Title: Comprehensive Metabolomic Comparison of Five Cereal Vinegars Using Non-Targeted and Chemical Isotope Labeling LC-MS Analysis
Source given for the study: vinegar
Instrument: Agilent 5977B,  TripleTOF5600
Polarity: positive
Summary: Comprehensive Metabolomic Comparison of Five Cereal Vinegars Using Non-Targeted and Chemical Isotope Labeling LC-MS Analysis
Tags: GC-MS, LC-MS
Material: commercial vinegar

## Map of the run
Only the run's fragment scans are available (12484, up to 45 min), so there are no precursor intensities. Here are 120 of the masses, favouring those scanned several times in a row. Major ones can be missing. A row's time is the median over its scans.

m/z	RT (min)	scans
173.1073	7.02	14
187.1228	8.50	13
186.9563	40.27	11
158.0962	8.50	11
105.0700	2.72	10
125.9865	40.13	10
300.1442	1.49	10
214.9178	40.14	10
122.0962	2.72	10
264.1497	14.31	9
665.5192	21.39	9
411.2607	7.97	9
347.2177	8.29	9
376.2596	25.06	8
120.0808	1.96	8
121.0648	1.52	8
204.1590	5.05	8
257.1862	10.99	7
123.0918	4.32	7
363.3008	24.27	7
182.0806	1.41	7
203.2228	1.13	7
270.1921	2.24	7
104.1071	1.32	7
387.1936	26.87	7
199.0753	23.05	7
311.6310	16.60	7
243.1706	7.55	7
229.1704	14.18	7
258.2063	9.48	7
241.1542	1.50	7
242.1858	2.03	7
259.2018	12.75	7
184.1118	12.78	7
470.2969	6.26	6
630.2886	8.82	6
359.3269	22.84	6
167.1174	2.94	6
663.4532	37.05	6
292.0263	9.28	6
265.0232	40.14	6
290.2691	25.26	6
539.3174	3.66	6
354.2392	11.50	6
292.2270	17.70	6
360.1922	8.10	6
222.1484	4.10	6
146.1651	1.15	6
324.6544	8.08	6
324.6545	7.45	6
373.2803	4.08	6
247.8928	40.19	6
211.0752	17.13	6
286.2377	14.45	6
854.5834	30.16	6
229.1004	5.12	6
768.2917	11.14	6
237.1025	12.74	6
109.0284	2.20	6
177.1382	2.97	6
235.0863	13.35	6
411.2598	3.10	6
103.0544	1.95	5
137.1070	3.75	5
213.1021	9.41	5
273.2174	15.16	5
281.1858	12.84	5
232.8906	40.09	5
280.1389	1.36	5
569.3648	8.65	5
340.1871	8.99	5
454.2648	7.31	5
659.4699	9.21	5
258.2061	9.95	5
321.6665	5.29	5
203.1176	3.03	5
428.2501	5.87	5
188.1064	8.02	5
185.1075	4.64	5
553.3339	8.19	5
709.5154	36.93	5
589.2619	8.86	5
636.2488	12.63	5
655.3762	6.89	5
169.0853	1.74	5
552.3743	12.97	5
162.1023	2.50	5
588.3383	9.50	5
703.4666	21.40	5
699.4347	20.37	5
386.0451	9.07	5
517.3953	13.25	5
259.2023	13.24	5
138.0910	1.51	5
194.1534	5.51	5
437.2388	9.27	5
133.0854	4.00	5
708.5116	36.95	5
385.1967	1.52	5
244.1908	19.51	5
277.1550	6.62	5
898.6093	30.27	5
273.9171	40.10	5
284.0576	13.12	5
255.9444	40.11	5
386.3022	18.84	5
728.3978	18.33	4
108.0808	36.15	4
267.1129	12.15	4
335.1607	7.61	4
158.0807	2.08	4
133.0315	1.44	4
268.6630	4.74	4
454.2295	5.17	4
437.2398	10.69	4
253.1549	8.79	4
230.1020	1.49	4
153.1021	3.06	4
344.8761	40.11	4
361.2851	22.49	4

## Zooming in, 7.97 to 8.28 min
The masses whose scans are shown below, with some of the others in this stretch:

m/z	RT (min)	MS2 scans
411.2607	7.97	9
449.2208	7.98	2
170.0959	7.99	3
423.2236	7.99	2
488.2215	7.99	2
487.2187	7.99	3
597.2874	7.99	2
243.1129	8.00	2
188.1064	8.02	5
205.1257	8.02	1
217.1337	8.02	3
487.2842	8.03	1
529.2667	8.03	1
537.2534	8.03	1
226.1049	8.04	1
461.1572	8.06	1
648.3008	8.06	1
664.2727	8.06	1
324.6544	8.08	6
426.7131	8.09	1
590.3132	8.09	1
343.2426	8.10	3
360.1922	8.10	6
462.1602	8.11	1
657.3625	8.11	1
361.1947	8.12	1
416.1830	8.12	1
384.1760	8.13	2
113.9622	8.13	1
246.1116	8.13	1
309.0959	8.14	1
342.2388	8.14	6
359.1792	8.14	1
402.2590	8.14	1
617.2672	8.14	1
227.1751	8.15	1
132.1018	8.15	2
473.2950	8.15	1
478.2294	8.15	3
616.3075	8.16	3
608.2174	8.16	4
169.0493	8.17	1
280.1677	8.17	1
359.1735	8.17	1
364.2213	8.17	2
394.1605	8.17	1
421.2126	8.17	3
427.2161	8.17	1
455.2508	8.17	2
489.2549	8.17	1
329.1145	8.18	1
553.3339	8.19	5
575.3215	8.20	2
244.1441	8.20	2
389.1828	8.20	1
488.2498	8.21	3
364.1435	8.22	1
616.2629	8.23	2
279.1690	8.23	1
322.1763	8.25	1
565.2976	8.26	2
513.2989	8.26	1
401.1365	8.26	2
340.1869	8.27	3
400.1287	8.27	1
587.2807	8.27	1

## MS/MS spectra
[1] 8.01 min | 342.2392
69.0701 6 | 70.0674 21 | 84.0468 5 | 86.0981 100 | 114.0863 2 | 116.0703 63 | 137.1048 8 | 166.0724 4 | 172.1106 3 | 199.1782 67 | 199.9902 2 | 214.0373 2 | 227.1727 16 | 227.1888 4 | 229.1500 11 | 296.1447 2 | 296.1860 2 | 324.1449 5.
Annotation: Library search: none. Formula: undetermined. Small ions: 116.0703 C5H10NO2+, 69.0701 C5H9+.

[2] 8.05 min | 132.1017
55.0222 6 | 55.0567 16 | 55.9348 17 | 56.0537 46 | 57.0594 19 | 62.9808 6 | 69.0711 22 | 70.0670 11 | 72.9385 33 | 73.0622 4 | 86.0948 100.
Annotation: Ion formula C6H14NO2+; adduct and structure open. Some main peaks are unassigned, so the spectrum may be mixed.

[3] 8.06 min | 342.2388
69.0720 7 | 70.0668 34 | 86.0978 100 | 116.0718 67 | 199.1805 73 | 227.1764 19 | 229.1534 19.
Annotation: Ion formula C17H32N3O4+; adduct and structure open.
Annotated peaks:
116.0718 C5H10NO2+
199.1805 C11H23N2O+
227.1764 C12H23N2O2+
229.1534 C11H21N2O3+

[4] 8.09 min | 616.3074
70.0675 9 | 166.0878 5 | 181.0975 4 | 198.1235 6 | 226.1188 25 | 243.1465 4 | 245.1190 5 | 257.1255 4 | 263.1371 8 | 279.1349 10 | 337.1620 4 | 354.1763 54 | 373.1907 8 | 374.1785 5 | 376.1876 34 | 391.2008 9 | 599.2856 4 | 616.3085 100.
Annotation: [M+H]+ of C29H41N7O8; a weak lead is NC(=O)CCC(NC(=O)C1CCCN1)C(=O)NC(CCC(N)=O)C(=O)N1CCCC1C(=O)NC(Cc1ccccc1)C(=O)O or something close to it.
Annotated peaks:
181.0975 C9H13N2O2+
198.1235 C9H16N3O2+
226.1188 C10H16N3O3+
257.1255 C10H17N4O4+
354.1763 C15H24N5O5+
373.1907 C24H25N2O2+
391.2008 C24H27N2O3+
599.2856 C29H39N6O8+ loss of NH3
616.3085 precursor
Structure candidates for C29H41N7O8 [M+H]+, most likely first:
NC(=O)CCC(NC(=O)C1CCCN1)C(=O)NC(CCC(N)=O)C(=O)N1CCCC1C(=O)NC(Cc1ccccc1)C(=O)O: 0.33
something else: 0.67

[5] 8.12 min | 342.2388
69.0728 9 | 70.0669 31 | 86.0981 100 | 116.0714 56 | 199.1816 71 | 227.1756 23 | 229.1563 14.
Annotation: Ion formula C17H32N3O4+; adduct and structure open.
Annotated peaks:
116.0714 C5H10NO2+
199.1816 C11H23N2O+
227.1756 C12H23N2O2+
229.1563 C11H21N2O3+

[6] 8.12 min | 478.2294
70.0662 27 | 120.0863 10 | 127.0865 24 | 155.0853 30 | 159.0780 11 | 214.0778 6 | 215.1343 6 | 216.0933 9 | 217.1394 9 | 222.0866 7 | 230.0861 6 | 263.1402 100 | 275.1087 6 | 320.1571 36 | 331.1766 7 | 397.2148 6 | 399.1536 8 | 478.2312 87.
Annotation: Ion formula probably C22H32N5O7+.
Annotated peaks:
70.0662 C4H8N+
127.0865 C6H11N2O+
155.0853 C12H11+
159.0780 C9H9N3+•
222.0866 C10H12N3O3+
263.1402 C14H19N2O3+
275.1087 C19H15O2+
320.1571 C11H22N5O6+
399.1536 C21H23N2O6+
478.2312 precursor

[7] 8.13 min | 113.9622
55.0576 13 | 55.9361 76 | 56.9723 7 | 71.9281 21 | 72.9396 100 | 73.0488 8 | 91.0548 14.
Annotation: Likely inorganic or metal-containing ion.

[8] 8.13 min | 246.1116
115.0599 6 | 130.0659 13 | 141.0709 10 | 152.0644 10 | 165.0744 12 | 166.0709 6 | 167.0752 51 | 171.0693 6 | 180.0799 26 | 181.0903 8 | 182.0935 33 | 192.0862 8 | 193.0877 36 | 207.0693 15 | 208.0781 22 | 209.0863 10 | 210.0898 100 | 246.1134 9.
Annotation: Ion formula C14H16NO3+; adduct and structure open.

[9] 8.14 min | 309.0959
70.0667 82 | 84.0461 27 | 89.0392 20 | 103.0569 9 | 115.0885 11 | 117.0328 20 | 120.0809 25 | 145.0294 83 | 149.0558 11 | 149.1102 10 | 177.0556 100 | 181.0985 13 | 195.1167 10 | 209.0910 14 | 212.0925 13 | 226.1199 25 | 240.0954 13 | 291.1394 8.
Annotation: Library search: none. Formula: undetermined. Mass differences fit C5H8O4 to 177.0556. Small ions: 120.0809 C8H10N+, 89.0392 C7H5+. Commonly read as 120.0809 (phenylalanine immonium), though other structures fit.

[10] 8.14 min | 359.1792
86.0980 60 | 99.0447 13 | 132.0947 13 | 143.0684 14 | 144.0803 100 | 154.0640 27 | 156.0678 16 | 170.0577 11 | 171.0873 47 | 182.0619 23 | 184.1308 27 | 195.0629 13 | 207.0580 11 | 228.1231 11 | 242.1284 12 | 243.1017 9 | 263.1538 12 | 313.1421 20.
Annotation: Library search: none. Formula: undetermined. Small ions: 99.0447 C5H7O2+.

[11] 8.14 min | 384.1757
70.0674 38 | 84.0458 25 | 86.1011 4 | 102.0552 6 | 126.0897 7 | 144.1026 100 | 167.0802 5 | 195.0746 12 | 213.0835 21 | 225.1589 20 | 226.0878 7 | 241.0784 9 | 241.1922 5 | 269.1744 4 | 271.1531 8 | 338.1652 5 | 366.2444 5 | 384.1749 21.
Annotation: Ion formula probably C17H26N3O7+.
Annotated peaks:
102.0552 C4H8NO2+
144.1026 C7H14NO2+
225.1589 C12H21N2O2+
226.0878 C14H12NO2+
269.1744 C15H25O4+
271.1531 C14H23O5+
384.1749 precursor

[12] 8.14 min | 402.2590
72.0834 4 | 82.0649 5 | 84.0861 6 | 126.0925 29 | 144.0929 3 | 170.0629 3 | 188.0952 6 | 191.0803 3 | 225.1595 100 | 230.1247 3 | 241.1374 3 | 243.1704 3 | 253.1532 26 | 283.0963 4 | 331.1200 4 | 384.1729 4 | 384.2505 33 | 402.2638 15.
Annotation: Ion formula probably C19H36N3O6+.
Annotated peaks:
82.0649 C5H8N+
126.0925 C7H12NO+
225.1595 C12H21N2O2+
253.1532 C13H21N2O3+
384.2505 C19H34N3O5+ loss of H2O
402.2638 precursor

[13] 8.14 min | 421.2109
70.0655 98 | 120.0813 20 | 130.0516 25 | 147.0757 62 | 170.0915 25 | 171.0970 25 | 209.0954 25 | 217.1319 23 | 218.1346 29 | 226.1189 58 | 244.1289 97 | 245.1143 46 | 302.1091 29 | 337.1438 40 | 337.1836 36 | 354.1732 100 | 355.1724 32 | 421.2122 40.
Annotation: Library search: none. Formula: undetermined. Small ions: 147.0757 C5H11N2O3+, 120.0813 C8H10N+, 70.0655 C4H8N+. Commonly read as 120.0813 (phenylalanine immonium), 70.0655 (proline immonium), though other structures fit.

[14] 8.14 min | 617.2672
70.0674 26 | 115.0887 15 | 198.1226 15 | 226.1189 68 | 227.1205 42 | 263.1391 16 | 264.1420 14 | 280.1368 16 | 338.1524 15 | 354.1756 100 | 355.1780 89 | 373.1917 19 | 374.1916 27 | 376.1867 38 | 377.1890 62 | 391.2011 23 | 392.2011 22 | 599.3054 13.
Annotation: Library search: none. Formula: undetermined.

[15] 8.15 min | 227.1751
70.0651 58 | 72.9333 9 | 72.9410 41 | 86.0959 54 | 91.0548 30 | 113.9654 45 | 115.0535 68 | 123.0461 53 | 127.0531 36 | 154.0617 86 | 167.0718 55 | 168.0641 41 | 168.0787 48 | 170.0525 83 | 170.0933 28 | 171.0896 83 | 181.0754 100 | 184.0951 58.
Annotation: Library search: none. Formula: undetermined. Small ions: 86.0959 C5H12N+, 70.0651 C4H8N+. Commonly read as 86.0959 (leucine or isoleucine immonium), 70.0651 (proline immonium), though other structures fit.

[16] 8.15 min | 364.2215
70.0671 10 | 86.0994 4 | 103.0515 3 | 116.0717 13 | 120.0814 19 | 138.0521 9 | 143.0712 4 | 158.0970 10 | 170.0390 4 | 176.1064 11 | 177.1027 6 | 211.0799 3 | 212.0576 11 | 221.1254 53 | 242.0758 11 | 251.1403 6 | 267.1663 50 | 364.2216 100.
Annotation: [M+Na]+ of C17H31N3O4; a weak lead is Ile-Ile-Pro, CCC(C)C(N)C(=O)NC(C(=O)N1CCCC1C(=O)O)C(C)CC or something close to it. Another ion of the same compound would help confirm this.
Annotated peaks:
116.0717 C5H10NO2+
120.0814 C8H10N+
143.0712 C7H11O3+
158.0970 C11H12N+
176.1064 C11H14NO+
177.1027 C10H13N2O+
221.1254 C10H18N2NaO2+
267.1663 C12H24N2NaO3+ loss of C5H7NO
364.2216 precursor

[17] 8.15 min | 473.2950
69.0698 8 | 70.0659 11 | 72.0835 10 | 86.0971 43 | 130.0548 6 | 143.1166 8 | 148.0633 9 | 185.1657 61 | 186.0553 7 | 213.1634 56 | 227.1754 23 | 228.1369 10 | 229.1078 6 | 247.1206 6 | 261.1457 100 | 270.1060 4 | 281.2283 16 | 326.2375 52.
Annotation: C22H41N4O7+; most likely C22H40N4O7 as [M+H]+. No structure assigned.
Annotated peaks:
69.0698 C5H9+
70.0659 C4H8N+
86.0971 C5H12N+
185.1657 C10H21N2O+
186.0553 C11H8NO2+
213.1634 C16H21+
227.1754 C12H23N2O2+
261.1457 C11H21N2O5+
326.2375 C21H30N2O+•

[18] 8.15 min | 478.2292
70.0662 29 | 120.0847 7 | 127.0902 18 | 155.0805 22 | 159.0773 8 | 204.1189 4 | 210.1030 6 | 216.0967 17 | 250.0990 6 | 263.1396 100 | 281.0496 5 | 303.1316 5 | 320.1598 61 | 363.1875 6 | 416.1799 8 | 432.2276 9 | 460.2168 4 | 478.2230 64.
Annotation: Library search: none. Formula: undetermined. Small ions: 70.0662 C4H8N+. Commonly read as 70.0662 (proline immonium), though other structures fit.

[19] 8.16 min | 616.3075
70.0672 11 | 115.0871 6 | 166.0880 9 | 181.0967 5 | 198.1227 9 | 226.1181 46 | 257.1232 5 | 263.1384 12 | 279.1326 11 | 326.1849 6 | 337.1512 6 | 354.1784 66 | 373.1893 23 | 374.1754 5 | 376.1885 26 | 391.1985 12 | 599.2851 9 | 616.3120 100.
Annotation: [M+H]+ of C29H41N7O8; a weak lead is NC(=O)CCC(NC(=O)C1CCCN1)C(=O)NC(CCC(N)=O)C(=O)N1CCCC1C(=O)NC(Cc1ccccc1)C(=O)O or something close to it.
Annotated peaks:
115.0871 C5H11N2O+
181.0967 C9H13N2O2+
226.1181 C10H16N3O3+
263.1384 C14H19N2O3+
337.1512 C15H21N4O5+
354.1784 C15H24N5O5+
374.1754 C24H24NO3+
391.1985 C19H27N4O5+
599.2851 C29H39N6O8+ loss of NH3
616.3120 precursor
Structure candidates for C29H41N7O8 [M+H]+, most likely first:
NC(=O)CCC(NC(=O)C1CCCN1)C(=O)NC(CCC(N)=O)C(=O)N1CCCC1C(=O)NC(Cc1ccccc1)C(=O)O: 0.33
something else: 0.67

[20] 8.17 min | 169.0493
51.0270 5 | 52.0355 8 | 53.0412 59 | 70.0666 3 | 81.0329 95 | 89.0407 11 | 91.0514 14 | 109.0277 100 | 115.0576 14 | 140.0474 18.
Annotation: C8H9O4+; most likely C8H8O4 as [M+H]+. No structure assigned.
Annotated peaks:
81.0329 C5H5O+ loss of C3H4O3
109.0277 C6H5O2+ loss of C2H4O2
140.0474 C7H8O3+•
Structure candidates for C8H8O4 [M+H]+, most likely first:
Methyl 2,5-dihydroxybenzoate, COC(=O)c1cc(O)ccc1O: 0.12
methyl 2-(5-formylfuran-2-yl)acetate, COC(=O)Cc1ccc(C=O)o1: 0.10
5-Acetoxymethyl-2-furaldehyde, CC(=O)OCc1ccc(C=O)o1: 0.10
5-(oxiran-2-yloxymethyl)furan-2-carbaldehyde, O=Cc1ccc(COC2CO2)o1: 0.08
something else: 0.60

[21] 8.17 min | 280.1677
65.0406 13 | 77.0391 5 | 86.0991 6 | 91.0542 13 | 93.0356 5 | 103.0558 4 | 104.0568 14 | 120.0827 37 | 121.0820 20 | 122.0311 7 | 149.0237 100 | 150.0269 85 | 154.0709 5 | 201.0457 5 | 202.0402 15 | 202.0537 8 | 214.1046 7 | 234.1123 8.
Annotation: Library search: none. Formula: undetermined. Small ions: 91.0542 C7H7+, 77.0391 C6H5+.

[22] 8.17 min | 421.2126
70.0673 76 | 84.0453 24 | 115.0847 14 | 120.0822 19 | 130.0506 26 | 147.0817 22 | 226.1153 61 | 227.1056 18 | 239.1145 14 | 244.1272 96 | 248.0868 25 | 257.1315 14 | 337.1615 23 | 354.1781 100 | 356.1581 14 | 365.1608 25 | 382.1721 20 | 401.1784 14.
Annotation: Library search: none. Formula: undetermined. Small ions: 130.0506 C5H8NO3+, 84.0453 C4H6NO+. Commonly read as 84.0453 (glutamate or glutamine fragment), though other structures fit.

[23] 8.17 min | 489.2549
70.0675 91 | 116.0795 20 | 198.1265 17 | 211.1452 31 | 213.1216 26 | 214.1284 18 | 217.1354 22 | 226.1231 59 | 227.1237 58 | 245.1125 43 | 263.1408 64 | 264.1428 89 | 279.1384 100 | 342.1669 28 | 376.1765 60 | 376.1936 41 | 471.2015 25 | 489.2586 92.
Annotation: C24H34N5O6+; most likely C24H33N5O6 as [M+H]+. No structure assigned. What was isolated is the M+1 isotope of that ion.

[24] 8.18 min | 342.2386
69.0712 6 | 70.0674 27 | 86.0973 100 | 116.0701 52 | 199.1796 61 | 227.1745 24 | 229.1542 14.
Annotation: [M+H]+ of C17H31N3O4; a weak lead is Ile-Ile-Pro, CCC(C)C(N)C(=O)NC(C(=O)N1CCCC1C(=O)O)C(C)CC or something close to it.
Annotated peaks:
86.0973 C5H12N+
116.0701 C5H10NO2+
199.1796 C11H23N2O+
227.1745 C12H23N2O2+
229.1542 C11H21N2O3+
Structure candidates for C17H31N3O4 [M+H]+, most likely first:
Ile-Ile-Pro, CCC(C)C(N)C(=O)NC(C(=O)N1CCCC1C(=O)O)C(C)CC: 0.13
Ile-Leu-Pro, CCC(C)C(N)C(=O)NC(CC(C)C)C(=O)N1CCCC1C(=O)O: 0.08
Leu-Ile-Pro, CCC(C)C(NC(=O)C(N)CC(C)C)C(=O)N1CCCC1C(=O)O: 0.05
Leu-Leu-Pro, CC(C)CC(N)C(=O)NC(CC(C)C)C(=O)N1CCCC1C(=O)O: 0.05
something else: 0.69

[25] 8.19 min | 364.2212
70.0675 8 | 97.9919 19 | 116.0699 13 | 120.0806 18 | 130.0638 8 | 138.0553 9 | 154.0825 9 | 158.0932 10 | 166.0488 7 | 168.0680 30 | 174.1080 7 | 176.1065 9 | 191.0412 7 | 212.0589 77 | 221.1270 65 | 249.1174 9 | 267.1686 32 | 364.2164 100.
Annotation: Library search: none. Formula: undetermined. Small ions: 120.0806 C8H10N+, 116.0699 C5H10NO2+. Commonly read as 120.0806 (phenylalanine immonium), though other structures fit.

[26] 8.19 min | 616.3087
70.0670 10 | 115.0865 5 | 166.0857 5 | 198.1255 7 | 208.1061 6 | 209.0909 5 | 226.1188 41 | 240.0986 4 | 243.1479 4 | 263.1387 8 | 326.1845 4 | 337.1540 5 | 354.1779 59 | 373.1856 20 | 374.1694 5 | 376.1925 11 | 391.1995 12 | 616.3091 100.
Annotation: [M+H]+ of C29H41N7O8; a weak lead is NC(=O)CCC(NC(=O)C1CCCN1)C(=O)NC(CCC(N)=O)C(=O)N1CCCC1C(=O)NC(Cc1ccccc1)C(=O)O or something close to it. Likely class: Polypeptides.
Annotated peaks:
115.0865 C5H11N2O+
166.0857 C9H12NO2+
226.1188 C10H16N3O3+
263.1387 C14H19N2O3+
337.1540 C20H21N2O3+
354.1779 C15H24N5O5+
616.3091 precursor
Structure candidates for C29H41N7O8 [M+H]+, most likely first:
NC(=O)CCC(NC(=O)C1CCCN1)C(=O)NC(CCC(N)=O)C(=O)N1CCCC1C(=O)NC(Cc1ccccc1)C(=O)O: 0.33
something else: 0.67

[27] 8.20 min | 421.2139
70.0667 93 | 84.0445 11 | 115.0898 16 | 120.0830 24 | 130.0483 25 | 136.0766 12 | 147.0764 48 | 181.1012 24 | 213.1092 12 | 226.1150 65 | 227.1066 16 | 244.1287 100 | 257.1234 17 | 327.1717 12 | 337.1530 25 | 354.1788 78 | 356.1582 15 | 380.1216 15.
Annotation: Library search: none. Formula: undetermined. Small ions: 136.0766 C8H10NO+, 84.0445 C4H6NO+.

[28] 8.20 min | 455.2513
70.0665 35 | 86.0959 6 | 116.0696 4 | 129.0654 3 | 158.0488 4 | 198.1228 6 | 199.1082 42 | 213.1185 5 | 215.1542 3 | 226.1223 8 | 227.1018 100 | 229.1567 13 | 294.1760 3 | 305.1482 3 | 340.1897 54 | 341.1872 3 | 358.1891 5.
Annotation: C21H35N4O7+; most likely C21H34N4O7 as [M+H]+. No structure assigned.
Annotated peaks:
86.0959 C5H12N+
198.1228 C9H16N3O2+
199.1082 C9H15N2O3+
213.1185 C5H17N4O5+
226.1223 C15H16NO+
227.1018 C10H15N2O4+
229.1567 C14H19N3+•
Structure candidates for C21H34N4O7 [M+H]+, most likely first:
CCC(C)C(NC(=O)C(CCC(=O)O)NC(=O)C1CCCN1)C(=O)N1CCCC1C(=O)O (in silico): 0.07
CC(C)CC(NC(=O)C(CCC(=O)O)NC(=O)C1CCCN1)C(=O)N1CCCC1C(=O)O (in silico): 0.04
something else: 0.89

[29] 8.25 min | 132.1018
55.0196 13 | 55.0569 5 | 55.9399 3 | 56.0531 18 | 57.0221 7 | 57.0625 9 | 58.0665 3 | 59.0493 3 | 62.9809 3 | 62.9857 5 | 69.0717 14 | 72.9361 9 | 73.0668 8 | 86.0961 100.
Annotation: C6H14NO2+; most likely C6H13NO2 as [M+H]+. No structure assigned. A better scan would help confirm this.
Annotated peaks:
86.0961 C5H12N+ loss of CH2O2
Structure candidates for C6H13NO2 [M+H]+, most likely first:
Leucine, CC(C)CC(N)C(=O)O: 0.47
Isoleucine, CCC(C)C(N)C(=O)O: 0.07
something else: 0.46

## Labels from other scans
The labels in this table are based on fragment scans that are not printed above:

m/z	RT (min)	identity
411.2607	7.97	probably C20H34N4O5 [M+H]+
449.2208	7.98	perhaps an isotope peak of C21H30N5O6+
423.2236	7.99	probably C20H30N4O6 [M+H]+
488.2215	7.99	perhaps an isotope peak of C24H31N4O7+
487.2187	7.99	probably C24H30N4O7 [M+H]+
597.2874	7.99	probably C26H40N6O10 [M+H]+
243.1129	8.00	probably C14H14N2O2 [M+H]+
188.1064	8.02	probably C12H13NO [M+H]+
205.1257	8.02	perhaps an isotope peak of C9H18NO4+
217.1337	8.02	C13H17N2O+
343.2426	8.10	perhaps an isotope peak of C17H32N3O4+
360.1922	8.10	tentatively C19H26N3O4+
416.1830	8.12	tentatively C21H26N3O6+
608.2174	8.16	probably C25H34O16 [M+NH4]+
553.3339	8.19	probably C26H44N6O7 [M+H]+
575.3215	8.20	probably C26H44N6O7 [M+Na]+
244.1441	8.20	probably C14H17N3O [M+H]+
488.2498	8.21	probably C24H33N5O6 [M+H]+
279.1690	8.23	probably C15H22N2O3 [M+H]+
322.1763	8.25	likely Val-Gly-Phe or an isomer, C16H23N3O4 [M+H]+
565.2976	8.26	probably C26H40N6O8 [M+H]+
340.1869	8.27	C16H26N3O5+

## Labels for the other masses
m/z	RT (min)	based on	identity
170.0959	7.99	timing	probably [M+H-H2O]+ of the molecule that gives 188.1064 (C12H13NO)
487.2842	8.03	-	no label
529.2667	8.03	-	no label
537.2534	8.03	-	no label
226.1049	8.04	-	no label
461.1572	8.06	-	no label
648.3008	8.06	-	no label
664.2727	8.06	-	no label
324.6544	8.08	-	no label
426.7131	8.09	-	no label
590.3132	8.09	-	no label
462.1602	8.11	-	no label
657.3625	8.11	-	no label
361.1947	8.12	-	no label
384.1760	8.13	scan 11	tentatively C17H26N3O7+
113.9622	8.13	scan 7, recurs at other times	probably an inorganic or metal-containing ion (perhaps background, or a peak's tail)
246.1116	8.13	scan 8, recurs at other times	probably C14H16NO3+ (perhaps background, or a peak's tail)
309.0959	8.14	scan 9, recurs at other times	no label (perhaps background, or a peak's tail)
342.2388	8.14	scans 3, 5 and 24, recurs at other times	tentatively Ile-Ile-Pro or an isomer, C17H31N3O4 [M+H]+ (perhaps background, or a peak's tail)
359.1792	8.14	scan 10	no label
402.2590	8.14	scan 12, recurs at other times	tentatively C19H36N3O6+ (perhaps background, or a peak's tail)
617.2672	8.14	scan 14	no label
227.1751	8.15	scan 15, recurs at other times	no label (perhaps background, or a peak's tail)
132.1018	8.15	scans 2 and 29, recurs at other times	probably C6H13NO2 [M+H]+ (perhaps background, or a peak's tail)
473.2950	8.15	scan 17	probably C22H40N4O7 [M+H]+
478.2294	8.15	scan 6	tentatively C22H32N5O7+
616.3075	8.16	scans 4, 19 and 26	tentatively NC(=O)CCC(NC(=O)C1CCCN1)C(=O)NC(CCC(N)=O)C(=O)N1CCCC1C(=O)NC(Cc1ccccc1)C(=O)O or an isomer, C29H41N7O8 [M+H]+
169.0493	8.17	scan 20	probably C8H8O4 [M+H]+
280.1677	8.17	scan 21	no label
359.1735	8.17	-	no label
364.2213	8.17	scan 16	tentatively Ile-Ile-Pro or an isomer, C17H31N3O4 [M+Na]+
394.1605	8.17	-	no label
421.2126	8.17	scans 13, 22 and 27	no label
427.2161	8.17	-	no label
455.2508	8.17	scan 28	probably C21H34N4O7 [M+H]+
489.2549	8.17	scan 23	perhaps an isotope peak of C24H34N5O6+
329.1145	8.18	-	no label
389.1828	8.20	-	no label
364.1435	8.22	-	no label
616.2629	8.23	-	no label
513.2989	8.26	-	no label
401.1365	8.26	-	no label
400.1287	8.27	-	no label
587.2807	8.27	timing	probably [M+Na]+ of the molecule that gives 565.2976 (C26H40N6O8)

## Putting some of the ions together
- At 8.02 min, 2 masses probably come from one molecule, C12H13NO: 188.1064 [M+H]+ and 170.0959 [M+H-H2O]+.
- At 8.26 min, 2 masses probably come from one molecule, C26H40N6O8: 565.2976 [M+H]+ and 587.2807 [M+Na]+.